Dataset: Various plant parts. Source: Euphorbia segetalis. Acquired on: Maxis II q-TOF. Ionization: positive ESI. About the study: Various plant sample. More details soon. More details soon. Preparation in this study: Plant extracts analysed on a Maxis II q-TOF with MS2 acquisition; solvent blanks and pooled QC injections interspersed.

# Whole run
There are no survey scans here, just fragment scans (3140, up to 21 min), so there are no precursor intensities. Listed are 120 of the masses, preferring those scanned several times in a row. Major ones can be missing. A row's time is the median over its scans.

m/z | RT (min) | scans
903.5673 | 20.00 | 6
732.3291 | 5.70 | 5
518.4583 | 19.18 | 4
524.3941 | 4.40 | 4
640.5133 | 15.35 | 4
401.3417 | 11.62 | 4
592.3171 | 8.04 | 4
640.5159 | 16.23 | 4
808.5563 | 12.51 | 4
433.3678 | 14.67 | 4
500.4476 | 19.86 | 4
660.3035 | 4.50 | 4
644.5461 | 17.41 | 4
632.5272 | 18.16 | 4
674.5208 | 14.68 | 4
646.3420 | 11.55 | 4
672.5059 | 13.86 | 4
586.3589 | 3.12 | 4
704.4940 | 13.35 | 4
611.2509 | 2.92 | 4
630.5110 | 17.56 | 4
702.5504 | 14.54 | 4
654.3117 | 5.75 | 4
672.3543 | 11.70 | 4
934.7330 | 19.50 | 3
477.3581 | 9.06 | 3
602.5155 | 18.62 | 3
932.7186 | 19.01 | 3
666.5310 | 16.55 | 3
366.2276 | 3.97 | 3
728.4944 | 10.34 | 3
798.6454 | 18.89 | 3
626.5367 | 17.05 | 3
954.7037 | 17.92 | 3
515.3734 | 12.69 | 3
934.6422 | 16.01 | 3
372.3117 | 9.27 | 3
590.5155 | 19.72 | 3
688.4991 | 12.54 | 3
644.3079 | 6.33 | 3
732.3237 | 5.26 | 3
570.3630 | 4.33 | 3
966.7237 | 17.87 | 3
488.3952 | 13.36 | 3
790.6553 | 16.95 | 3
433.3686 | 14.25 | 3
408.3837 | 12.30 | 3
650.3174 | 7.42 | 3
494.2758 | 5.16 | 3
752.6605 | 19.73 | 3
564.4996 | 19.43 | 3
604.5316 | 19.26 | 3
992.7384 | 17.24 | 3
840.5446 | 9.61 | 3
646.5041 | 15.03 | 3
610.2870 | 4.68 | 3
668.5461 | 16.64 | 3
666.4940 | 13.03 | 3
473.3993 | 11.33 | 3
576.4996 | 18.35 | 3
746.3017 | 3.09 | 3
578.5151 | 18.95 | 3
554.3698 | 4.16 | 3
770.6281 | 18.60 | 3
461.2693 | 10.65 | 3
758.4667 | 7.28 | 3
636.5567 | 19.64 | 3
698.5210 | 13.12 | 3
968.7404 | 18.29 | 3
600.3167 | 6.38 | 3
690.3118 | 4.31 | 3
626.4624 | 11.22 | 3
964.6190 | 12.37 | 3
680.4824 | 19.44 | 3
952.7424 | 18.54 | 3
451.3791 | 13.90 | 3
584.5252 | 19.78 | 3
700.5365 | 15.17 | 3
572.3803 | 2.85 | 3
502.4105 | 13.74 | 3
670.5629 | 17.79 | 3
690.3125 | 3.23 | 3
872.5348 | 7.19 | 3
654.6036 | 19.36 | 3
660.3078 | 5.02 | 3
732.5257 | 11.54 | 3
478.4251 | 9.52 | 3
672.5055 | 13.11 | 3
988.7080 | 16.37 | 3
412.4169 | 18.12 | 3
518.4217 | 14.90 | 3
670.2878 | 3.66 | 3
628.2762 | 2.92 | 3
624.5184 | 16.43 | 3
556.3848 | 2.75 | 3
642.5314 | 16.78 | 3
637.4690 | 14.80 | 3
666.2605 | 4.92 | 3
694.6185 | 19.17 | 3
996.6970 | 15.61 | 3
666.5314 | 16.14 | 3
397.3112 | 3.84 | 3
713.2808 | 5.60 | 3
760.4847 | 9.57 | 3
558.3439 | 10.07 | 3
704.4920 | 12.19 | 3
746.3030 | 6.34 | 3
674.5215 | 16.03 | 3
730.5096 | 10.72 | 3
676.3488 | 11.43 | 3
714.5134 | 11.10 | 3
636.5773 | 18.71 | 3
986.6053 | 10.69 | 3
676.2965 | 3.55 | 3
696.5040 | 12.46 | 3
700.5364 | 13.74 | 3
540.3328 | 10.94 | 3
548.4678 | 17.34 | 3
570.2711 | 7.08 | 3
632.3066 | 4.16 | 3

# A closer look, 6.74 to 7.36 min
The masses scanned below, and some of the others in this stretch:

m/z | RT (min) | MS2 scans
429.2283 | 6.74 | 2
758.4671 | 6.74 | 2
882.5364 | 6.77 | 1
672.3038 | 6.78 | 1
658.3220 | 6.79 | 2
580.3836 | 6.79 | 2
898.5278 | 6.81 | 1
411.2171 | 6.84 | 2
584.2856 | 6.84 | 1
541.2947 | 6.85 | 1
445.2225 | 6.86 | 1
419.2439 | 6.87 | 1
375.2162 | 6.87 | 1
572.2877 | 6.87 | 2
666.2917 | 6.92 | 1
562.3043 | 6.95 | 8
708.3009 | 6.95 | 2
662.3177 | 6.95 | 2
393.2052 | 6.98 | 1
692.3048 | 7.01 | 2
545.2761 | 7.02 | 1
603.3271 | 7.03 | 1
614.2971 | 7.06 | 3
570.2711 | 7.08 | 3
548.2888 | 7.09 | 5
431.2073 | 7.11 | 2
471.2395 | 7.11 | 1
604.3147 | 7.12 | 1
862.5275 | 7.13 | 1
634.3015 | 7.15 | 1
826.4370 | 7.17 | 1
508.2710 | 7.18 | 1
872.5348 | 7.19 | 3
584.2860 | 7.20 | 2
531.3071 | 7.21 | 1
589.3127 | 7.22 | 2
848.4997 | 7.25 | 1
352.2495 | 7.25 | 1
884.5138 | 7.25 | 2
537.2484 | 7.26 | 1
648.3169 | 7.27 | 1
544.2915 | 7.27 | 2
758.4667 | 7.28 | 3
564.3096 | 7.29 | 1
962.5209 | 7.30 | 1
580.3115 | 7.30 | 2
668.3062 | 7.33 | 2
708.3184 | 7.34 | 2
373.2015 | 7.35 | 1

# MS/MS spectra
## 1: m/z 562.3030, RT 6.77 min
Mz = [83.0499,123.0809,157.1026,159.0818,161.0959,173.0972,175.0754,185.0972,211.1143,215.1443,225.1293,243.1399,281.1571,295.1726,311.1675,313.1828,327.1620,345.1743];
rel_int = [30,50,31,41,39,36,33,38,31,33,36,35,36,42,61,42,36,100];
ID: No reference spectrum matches. Formula: undetermined.

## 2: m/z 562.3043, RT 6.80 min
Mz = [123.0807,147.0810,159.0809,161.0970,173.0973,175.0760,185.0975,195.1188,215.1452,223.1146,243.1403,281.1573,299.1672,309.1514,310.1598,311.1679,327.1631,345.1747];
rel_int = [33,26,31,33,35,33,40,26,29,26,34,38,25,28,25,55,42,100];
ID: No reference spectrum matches. Formula: undetermined. Small ions: 123.0807 C8H11O+.

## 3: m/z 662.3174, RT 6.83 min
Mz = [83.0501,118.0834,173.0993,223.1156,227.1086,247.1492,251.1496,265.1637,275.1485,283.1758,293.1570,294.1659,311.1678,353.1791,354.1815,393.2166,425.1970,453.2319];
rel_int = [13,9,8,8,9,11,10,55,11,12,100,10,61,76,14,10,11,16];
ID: Ion C34H48NO12+, likely [M+NH4]+ of C34H44O12; structure open.

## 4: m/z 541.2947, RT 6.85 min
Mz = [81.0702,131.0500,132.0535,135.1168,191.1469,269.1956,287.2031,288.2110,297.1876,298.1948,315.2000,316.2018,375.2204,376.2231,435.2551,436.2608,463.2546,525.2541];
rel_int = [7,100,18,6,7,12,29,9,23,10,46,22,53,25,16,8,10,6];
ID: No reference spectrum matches. Formula: undetermined. Small ions: 135.1168 C10H15+, 81.0702 C6H9+.

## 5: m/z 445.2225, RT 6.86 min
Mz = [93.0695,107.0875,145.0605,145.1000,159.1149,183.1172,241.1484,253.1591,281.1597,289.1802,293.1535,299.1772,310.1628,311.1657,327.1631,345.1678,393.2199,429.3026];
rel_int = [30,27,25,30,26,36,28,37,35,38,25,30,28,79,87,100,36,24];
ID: The ion is C25H33O7+.

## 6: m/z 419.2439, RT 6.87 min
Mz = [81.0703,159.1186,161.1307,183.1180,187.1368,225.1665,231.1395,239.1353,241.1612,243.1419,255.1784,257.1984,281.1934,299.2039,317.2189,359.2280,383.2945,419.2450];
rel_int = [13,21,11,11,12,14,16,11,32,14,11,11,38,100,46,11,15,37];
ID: Tentative composition C24H35O6+. Much of the strong signal is not assigned to this ion.

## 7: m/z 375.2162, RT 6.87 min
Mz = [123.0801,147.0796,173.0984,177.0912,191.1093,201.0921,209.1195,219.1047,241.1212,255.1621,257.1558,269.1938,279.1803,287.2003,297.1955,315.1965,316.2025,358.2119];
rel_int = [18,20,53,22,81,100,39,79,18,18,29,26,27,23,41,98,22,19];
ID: Tentative composition C22H31O5+. Much of the strong signal is not assigned to this ion.

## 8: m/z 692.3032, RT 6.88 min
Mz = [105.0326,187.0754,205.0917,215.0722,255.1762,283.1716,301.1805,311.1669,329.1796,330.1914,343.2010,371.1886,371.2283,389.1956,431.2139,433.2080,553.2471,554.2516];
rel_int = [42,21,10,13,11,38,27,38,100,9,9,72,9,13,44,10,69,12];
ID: The ion is C38H46NO11+. (p = 1.00). Likely class: Prenol lipids.
Peak assignments:
105.0326 C7H5O+
187.0754 C12H11O2+
215.0722 C16H9N+•
301.1805 C19H25O3+
311.1669 C23H21N+•
329.1796 C13H29O9+
330.1914 C16H28NO6+
371.1886 C15H31O10+
371.2283 C16H35O9+
389.1956 C22H29O6+
431.2139 C20H33NO9+•
553.2471 C34H35NO6+•

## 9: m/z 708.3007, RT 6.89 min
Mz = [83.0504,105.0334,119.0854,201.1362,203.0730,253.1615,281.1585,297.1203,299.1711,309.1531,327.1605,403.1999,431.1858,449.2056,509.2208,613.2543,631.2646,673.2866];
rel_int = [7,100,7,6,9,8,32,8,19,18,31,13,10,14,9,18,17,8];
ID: Tentative composition C38H46NO12+. A better scan would help confirm this. (p = 0.78).
Peak assignments:
105.0334 C7H5O+
119.0854 C9H11+
281.1585 C12H25O7+
299.1711 C15H25NO5+•
309.1531 C13H25O8+
327.1605 C23H21NO+•
403.1999 C22H29NO6+•
431.1858 C27H27O5+

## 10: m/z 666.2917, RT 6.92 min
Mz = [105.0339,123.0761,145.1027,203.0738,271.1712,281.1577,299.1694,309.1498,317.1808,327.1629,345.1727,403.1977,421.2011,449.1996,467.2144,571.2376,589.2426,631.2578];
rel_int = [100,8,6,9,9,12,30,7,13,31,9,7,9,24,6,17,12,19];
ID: Ion C36H44NO11+, likely [M+NH4]+ of C36H40O11; structure open. A better scan would help confirm this. (p = 0.86).
Peak assignments:
105.0339 C7H5O+
281.1577 C12H25O7+
299.1694 C12H27O8+
327.1629 C13H27O9+
421.2011 C26H29O5+
449.1996 C20H33O11+
571.2376 C30H37NO10+•
589.2426 C34H37O9+

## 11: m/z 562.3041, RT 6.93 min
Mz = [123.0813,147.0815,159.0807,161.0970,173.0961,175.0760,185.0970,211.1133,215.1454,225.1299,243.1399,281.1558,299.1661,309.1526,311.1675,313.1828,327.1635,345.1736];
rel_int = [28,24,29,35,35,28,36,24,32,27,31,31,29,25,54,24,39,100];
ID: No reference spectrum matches. Formula: undetermined.

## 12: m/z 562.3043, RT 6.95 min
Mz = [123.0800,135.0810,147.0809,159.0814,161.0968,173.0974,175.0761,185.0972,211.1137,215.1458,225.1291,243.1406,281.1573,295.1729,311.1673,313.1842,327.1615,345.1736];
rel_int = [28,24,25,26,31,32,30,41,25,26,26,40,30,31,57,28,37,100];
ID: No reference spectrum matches. Formula: undetermined. Small ions: 123.0800 C8H11O+.

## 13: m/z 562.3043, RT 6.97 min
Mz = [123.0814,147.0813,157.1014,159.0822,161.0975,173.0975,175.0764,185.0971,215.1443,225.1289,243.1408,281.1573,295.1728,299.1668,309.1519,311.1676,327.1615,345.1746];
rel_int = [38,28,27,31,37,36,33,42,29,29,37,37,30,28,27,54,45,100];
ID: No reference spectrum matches. Formula: undetermined. Small ions: 157.1014 C12H13+.

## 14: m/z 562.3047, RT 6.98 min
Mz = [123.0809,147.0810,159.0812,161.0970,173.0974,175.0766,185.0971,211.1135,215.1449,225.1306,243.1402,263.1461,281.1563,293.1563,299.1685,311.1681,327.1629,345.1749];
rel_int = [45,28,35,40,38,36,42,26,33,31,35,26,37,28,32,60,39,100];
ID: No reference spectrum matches. Formula: undetermined. Small ions: 123.0809 C8H11O+.

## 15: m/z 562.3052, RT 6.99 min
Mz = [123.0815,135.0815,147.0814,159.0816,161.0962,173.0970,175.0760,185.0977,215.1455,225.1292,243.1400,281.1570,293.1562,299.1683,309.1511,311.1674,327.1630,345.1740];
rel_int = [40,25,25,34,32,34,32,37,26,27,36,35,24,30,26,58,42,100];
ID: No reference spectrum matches. Formula: undetermined.

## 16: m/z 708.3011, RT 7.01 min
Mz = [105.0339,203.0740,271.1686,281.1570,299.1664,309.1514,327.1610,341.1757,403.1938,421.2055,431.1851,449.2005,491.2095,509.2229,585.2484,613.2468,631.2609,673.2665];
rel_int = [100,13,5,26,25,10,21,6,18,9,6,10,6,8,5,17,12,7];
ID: The ion is C38H46NO12+. (p = 1.00).
Peak assignments:
105.0339 C7H5O+
271.1686 C18H23O2+
299.1664 C22H21N+•
309.1514 C23H19N+•
327.1610 C23H21NO+•
403.1938 C19H31O9+
421.2055 C19H33O10+
431.1851 C27H27O5+
449.2005 C20H33O11+
491.2095 C22H35O12+
585.2484 C35H37O8+
631.2609 C32H41NO12+•

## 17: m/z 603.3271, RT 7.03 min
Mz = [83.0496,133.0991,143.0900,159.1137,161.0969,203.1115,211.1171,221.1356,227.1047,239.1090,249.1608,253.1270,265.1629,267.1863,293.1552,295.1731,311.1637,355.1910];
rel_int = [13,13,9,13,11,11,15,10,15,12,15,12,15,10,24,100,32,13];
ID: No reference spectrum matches. Formula: undetermined. Small ions: 83.0496 C5H7O+.

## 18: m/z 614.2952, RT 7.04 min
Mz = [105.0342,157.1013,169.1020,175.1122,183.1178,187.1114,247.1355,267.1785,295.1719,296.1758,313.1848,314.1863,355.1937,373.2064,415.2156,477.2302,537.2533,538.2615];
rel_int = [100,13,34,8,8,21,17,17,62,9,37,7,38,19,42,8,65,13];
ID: The ion is C33H44NO10+. (p = 1.00).
Peak assignments:
105.0342 C7H5O+
157.1013 C12H13+
175.1122 C12H15O+
187.1114 C13H15O+
247.1355 C18H17N+•
267.1785 C12H27O6+
313.1848 C13H29O8+
355.1937 C15H31O9+
373.2064 C15H33O10+
537.2533 C27H39NO10+•
538.2615 C27H40NO10+

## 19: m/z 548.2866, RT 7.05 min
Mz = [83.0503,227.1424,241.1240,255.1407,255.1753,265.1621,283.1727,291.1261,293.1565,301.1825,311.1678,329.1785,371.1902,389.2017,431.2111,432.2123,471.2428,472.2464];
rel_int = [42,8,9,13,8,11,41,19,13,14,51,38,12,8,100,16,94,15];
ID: The ion is C29H42NO9+. A better scan would help confirm this.

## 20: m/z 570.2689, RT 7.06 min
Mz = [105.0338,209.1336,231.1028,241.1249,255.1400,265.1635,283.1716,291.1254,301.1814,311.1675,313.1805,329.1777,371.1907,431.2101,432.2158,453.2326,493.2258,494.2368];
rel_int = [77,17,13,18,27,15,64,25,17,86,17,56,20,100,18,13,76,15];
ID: The ion is C31H40NO9+. (p = 1.00). Likely class: Prenol lipids.
Peak assignments:
105.0338 C7H5O+
231.1028 C17H13N+•
265.1635 C12H25O6+
291.1254 C19H17NO2+•
301.1814 C22H23N+•
311.1675 C23H21N+•
313.1805 C20H25O3+
329.1777 C23H23NO+•
431.2101 C27H29NO4+•
453.2326 C23H35NO8+•
494.2368 C25H36NO9+

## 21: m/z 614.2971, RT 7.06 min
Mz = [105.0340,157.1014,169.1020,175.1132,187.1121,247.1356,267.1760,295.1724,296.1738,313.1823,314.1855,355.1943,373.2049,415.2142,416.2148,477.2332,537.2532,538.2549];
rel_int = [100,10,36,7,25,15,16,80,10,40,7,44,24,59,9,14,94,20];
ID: The ion is C33H44NO10+. (p = 1.00).
Peak assignments:
105.0340 C7H5O+
157.1014 C12H13+
187.1121 C13H15O+
247.1356 C18H17N+•
313.1823 C23H23N+•
355.1943 C15H31O9+
373.2049 C15H33O10+
415.2142 C27H29NO3+•
477.2332 C25H35NO8+•
537.2532 C27H39NO10+•

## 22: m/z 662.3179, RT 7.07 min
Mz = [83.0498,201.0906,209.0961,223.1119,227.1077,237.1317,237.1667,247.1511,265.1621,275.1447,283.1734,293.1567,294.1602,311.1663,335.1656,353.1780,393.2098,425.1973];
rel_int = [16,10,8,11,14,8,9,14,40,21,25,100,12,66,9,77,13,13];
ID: The ion is C34H48NO12+.

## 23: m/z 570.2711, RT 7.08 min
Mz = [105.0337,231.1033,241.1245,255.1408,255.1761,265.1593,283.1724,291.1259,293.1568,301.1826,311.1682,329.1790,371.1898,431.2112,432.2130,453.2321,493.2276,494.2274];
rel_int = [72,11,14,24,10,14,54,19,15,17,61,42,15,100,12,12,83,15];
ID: The ion is C31H40NO9+. (p = 1.00). Likely class: Prenol lipids.
Peak assignments:
105.0337 C7H5O+
231.1033 C17H13N+•
265.1593 C19H21O+
291.1259 C19H17NO2+•
301.1826 C22H23N+•
311.1682 C13H27O8+
329.1790 C13H29O9+
493.2276 C25H35NO9+•
494.2274 C29H34O7+•

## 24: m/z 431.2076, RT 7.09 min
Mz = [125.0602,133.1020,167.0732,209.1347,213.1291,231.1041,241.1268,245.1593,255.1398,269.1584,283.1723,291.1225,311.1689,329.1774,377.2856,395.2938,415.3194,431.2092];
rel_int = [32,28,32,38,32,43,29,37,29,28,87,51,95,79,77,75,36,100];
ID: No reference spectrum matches. Formula: undetermined. Small ions: 125.0602 C7H9O2+.

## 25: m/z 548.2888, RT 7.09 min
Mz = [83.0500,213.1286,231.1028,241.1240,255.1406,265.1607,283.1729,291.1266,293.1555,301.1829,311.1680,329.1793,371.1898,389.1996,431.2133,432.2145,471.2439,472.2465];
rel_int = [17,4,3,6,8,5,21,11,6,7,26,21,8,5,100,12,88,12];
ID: The ion is C29H42NO9+. (p = 0.98).
Peak assignments:
311.1680 C13H27O8+
329.1793 C13H29O9+
431.2133 C20H33NO9+•
471.2439 C23H37NO9+•

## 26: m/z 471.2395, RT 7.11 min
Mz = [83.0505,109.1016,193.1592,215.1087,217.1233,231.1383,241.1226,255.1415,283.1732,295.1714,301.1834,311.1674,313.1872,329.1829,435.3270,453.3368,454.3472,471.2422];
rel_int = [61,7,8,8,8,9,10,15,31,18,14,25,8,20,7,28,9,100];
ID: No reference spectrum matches. Formula: undetermined. Small ions: 109.1016 C8H13+.

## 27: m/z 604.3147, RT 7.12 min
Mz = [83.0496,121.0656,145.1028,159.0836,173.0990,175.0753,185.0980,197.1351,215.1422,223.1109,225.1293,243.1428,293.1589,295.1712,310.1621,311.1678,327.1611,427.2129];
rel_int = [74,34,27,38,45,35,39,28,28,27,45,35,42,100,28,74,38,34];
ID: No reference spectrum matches. Formula: undetermined. Small ions: 83.0496 C5H7O+.

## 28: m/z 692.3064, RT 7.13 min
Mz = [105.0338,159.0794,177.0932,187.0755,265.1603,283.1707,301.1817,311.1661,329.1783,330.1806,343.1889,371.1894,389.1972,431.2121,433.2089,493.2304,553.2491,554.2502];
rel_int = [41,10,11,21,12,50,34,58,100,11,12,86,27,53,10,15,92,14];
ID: The ion is C38H46NO11+. (p = 1.00). Likely class: Prenol lipids.
Peak assignments:
105.0338 C7H5O+
159.0794 C11H11O+
187.0755 C12H11O2+
301.1817 C22H23N+•
311.1661 C23H21N+•
329.1783 C13H29O9+
343.1889 C21H27O4+
371.1894 C15H31O10+
389.1972 C25H27NO3+•
431.2121 C20H33NO9+•
433.2089 C23H31NO7+•
493.2304 C25H35NO9+•
553.2491 C27H39NO11+•

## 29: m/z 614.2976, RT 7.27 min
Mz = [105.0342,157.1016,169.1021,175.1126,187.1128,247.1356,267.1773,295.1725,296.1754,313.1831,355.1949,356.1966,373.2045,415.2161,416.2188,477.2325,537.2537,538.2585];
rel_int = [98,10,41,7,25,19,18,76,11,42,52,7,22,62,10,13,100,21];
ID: The ion is C33H44NO10+. A better scan would help confirm this. (p = 0.96).
Peak assignments:
105.0342 C7H5O+
157.1016 C12H13+
247.1356 C18H17N+•
313.1831 C23H23N+•
355.1949 C15H31O9+
373.2045 C15H33O10+
477.2325 C25H35NO8+•
537.2537 C27H39NO10+•

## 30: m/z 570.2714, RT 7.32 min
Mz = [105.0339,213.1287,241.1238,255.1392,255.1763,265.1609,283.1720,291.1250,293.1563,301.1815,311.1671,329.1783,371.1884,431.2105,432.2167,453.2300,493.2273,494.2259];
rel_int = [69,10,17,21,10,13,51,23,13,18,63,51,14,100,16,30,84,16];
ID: The ion is C31H40NO9+. (p = 1.00).
Peak assignments:
105.0339 C7H5O+
291.1250 C19H17NO2+•
301.1815 C22H23N+•
311.1671 C23H21N+•
329.1783 C13H29O9+
371.1884 C25H25NO2+•
453.2300 C30H31NO3+•
493.2273 C25H35NO9+•

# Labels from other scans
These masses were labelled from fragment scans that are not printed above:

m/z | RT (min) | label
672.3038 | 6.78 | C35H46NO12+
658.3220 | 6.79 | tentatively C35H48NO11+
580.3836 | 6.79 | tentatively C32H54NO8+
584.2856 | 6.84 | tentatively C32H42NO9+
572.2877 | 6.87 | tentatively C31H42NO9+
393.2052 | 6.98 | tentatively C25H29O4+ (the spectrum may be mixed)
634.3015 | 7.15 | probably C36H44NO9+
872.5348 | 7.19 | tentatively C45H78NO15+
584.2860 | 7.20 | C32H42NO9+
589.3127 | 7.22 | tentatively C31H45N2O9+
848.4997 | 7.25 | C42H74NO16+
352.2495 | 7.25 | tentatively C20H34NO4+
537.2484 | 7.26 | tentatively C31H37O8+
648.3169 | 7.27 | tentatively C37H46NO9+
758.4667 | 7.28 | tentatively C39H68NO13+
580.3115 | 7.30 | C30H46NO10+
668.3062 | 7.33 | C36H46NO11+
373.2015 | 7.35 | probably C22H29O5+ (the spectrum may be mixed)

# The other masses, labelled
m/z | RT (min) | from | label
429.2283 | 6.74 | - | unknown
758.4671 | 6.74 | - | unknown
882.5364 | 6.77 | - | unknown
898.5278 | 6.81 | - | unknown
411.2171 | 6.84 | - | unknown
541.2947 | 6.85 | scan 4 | unknown
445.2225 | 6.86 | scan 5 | probably C25H33O7+
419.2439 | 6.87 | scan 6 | tentatively C24H35O6+ (the spectrum may be mixed)
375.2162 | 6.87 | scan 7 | tentatively C22H31O5+ (the spectrum may be mixed)
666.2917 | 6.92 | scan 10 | probably C36H40O11 [M+NH4]+
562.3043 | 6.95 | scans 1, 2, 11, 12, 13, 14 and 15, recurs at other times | unknown (perhaps background, or a peak's tail)
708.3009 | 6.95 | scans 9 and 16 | tentatively C38H46NO12+
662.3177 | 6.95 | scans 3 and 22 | probably C34H44O12 [M+NH4]+
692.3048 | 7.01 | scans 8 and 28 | C38H46NO11+
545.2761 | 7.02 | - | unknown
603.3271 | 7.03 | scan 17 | unknown
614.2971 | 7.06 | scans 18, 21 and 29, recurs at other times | C33H44NO10+ (perhaps background, or a peak's tail)
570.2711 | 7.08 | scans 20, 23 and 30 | C31H40NO9+
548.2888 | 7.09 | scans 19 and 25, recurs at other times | probably C29H42NO9+ (perhaps background, or a peak's tail)
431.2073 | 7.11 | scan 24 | unknown
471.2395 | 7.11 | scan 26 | unknown
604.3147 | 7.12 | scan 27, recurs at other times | unknown (perhaps background, or a peak's tail)
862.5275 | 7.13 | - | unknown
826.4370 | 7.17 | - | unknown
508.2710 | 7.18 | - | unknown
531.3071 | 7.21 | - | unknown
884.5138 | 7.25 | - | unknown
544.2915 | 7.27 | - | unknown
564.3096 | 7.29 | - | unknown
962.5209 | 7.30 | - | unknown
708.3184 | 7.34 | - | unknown